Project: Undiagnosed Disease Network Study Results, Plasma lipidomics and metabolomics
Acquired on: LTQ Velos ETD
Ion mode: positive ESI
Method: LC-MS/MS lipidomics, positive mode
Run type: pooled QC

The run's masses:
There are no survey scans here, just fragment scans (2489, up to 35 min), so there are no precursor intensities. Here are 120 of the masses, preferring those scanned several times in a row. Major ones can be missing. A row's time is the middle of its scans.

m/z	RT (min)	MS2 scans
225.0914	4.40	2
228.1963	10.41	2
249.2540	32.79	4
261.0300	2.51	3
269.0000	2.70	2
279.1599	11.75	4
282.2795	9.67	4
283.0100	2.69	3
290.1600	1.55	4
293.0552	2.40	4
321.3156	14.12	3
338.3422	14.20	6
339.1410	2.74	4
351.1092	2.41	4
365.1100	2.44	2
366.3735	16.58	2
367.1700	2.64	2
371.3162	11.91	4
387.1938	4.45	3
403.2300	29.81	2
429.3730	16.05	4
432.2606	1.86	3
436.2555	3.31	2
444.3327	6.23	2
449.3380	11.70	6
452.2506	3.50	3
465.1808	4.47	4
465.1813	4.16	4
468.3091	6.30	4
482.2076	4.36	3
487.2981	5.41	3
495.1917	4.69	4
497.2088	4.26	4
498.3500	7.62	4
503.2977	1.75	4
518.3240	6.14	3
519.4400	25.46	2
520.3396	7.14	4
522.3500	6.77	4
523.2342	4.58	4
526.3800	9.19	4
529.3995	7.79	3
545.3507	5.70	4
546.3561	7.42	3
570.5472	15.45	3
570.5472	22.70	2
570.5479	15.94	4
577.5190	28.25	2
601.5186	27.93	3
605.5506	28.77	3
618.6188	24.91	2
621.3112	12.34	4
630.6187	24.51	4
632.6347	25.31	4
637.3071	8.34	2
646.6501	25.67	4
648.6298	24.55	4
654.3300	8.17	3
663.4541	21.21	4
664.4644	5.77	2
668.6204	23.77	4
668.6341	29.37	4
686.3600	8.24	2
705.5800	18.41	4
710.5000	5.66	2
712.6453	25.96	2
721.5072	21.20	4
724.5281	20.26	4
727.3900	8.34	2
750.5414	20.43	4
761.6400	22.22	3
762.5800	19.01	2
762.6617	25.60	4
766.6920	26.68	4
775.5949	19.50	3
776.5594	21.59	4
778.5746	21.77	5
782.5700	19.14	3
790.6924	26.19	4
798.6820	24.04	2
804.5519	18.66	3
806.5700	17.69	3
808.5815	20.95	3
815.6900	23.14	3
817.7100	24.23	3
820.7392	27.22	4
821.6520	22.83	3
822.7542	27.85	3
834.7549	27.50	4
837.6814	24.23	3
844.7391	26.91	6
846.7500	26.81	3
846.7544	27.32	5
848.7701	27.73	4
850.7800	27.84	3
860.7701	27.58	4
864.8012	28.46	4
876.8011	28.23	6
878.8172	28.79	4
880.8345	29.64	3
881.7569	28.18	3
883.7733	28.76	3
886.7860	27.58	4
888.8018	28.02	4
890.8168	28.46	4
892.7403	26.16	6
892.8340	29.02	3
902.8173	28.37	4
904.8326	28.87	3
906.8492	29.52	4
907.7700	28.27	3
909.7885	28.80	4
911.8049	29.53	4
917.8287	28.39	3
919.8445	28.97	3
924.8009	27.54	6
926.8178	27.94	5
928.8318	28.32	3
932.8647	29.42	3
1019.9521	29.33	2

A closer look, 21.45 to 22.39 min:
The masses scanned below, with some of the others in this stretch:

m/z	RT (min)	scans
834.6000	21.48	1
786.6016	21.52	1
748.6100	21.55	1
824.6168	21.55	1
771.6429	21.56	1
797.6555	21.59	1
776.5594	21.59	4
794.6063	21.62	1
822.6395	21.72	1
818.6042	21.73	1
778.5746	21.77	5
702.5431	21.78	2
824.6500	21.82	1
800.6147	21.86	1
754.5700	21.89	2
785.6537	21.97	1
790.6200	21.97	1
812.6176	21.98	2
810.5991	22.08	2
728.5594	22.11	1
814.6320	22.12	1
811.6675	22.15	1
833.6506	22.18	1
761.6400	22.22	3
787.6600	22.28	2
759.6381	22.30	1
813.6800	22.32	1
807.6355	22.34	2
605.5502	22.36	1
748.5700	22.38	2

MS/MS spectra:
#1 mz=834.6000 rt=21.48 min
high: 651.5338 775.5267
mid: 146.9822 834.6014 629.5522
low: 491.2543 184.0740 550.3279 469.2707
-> Ion formula probably C46H86NNaO8P+. Confidence 0.59. Likely class: Glycerophospholipids.
Annotated peaks:
- 146.9822 C2H5NaO4P+
- 775.5267 C43H77NaO8P+ (loss of C3H9N)
- 834.6014 precursor

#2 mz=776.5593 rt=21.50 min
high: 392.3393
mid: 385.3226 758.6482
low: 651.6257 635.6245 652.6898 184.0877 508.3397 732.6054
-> The ion is C45H79NO7P+. This scan alone may not settle the call.

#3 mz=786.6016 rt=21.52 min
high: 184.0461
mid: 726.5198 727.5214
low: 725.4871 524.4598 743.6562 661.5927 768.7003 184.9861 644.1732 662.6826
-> Ion formula probably C44H85NO8P+. This scan alone may not settle the call.

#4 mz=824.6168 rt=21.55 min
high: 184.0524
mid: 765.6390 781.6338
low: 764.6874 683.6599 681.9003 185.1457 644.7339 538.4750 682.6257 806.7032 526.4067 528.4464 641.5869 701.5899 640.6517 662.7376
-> Ion formula probably C47H87NO8P+.

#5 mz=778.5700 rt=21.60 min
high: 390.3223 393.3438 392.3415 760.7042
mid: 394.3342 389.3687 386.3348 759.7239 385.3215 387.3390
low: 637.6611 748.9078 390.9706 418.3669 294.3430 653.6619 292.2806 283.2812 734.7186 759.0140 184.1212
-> Ion formula probably C45H81NO7P+. This scan alone may not settle the call.

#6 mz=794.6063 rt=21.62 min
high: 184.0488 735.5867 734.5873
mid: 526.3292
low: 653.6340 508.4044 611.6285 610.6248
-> Ion C46H85NO7P+, likely [M+H]+ of C46H84NO7P; structure open. This scan alone may not settle the call. Confidence 0.79.
Annotated peaks:
- 526.3292 C28H49NO6P+
- 734.5873 C44H81NO5P+ (loss of C2H4O2)

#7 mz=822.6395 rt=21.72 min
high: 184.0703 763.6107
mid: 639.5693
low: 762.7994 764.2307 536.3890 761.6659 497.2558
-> Ion formula probably C48H89NO7P+. This scan alone may not settle the call.

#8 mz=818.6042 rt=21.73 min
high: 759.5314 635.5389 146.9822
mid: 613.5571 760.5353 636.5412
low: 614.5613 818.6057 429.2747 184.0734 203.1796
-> Ion C46H86NNaO7P+, likely [M+Na]+ of C46H86NO7P; structure open. Confidence 0.97. Likely class: Glycerophospholipids.
Annotated peaks:
- 146.9822 C2H5NaO4P+
- 759.5314 C43H77NaO7P+ (loss of C3H9N)
- 818.6057 precursor

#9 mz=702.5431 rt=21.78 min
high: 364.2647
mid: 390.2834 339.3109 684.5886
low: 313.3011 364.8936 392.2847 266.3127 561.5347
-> The ion is C39H77NO7P+. Confidence 0.93. Likely class: Glycerophospholipids. This scan alone may not settle the call.
Annotated peaks:
- 364.2647 C25H34NO+

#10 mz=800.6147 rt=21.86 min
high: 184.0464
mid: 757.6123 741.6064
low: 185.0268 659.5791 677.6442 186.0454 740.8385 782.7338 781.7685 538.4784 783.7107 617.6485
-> Ion formula probably C45H87NO8P+. This scan alone may not settle the call.

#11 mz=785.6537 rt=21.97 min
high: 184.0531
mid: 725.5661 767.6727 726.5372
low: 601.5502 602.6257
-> Lipid SM 40:2;O2 (C45H89N2O6P, [M+H]+); chains and positions are not fixed. Confidence 0.91.

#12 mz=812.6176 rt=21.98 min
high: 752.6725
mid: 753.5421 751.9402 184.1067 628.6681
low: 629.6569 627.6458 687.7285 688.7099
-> The ion is C46H87NO8P+. This scan alone may not settle the call. Much of the strong signal is not assigned to this ion.

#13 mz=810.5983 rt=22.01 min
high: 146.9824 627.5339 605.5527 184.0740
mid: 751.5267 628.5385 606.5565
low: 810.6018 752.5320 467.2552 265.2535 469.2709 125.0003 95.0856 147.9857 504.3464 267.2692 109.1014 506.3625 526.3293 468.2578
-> The ion is C44H86NNaO8P+. This scan alone may not settle the call. Confidence 0.92.
Annotated peaks:
- 146.9824 C2H5NaO4P+
- 467.2552 C23H41NaO6P+
- 605.5527 C39H73O4+
- 751.5267 C41H77NaO8P+ (loss of C3H9N)
- 810.6018 precursor

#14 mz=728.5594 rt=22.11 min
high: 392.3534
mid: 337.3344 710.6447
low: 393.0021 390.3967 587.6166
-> The ion is C41H79NO7P+. Confidence 0.93. Likely class: Glycerophospholipids. This scan alone may not settle the call.
Annotated peaks:
- 392.3534 C25H46NO2+

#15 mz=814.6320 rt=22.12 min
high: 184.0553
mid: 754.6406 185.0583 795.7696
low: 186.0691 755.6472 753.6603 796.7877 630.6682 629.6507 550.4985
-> The ion is C46H89NO8P+. This scan alone may not settle the call. Much of the strong signal is not assigned to this ion.

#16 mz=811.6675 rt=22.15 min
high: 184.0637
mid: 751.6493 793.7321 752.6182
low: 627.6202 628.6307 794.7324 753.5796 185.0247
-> Ion C47H92N2O6P+, likely [M+H]+ of C47H91N2O6P; structure open. Confidence 0.76. Likely class: Sphingolipids. This scan alone may not settle the call.
Annotated peaks:
- 184.0637 C11H8N2O+•
- 751.6493 C45H88N2O4P+ (loss of C2H4O2)
- 752.6182 C44H85N2O5P+•

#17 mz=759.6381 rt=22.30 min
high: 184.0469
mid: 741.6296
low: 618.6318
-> Ion formula probably C43H88N2O6P+. This scan alone may not settle the call.

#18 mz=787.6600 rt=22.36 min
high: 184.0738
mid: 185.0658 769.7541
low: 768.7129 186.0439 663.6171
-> Tentatively the lipid SM 40:2;O2 (C45H89N2O6P, [M+H]+). What was isolated is the M+2 isotope of that ion. Confidence 0.64.

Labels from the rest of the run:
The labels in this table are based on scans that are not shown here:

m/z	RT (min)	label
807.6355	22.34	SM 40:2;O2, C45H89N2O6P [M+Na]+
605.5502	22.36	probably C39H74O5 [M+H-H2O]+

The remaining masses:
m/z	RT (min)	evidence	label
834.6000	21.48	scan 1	tentatively C46H86NNaO8P+
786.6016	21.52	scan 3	tentatively C44H85NO8P+
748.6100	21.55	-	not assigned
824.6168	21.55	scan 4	tentatively C47H87NO8P+
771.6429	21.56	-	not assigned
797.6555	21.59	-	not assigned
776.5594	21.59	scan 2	probably C45H79NO7P+
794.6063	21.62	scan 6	probably C46H84NO7P [M+H]+
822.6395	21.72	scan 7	tentatively C48H89NO7P+
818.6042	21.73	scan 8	probably C46H86NO7P [M+Na]+
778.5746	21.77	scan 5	tentatively C45H81NO7P+
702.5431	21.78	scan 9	probably C39H77NO7P+
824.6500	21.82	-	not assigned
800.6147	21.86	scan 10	tentatively C45H87NO8P+
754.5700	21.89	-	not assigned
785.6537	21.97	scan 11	SM 40:2;O2, C45H89N2O6P [M+H]+
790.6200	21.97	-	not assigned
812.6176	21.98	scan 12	probably C46H87NO8P+ (the spectrum may be mixed)
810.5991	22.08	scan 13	probably C44H86NNaO8P+
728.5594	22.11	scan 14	probably C41H79NO7P+
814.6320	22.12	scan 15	probably C46H89NO8P+ (the spectrum may be mixed)
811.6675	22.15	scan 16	probably C47H91N2O6P [M+H]+
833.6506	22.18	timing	probably [M+Na]+ of the molecule that gives 811.6675 (C47H91N2O6P)
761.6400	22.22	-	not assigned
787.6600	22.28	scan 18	perhaps an isotope peak of C45H90N2O6P+
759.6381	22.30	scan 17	tentatively C43H88N2O6P+
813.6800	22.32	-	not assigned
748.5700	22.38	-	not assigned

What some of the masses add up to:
- At 22.15 min, 2 masses probably come from one molecule, C47H91N2O6P: 811.6675 [M+H]+ and 833.6506 [M+Na]+.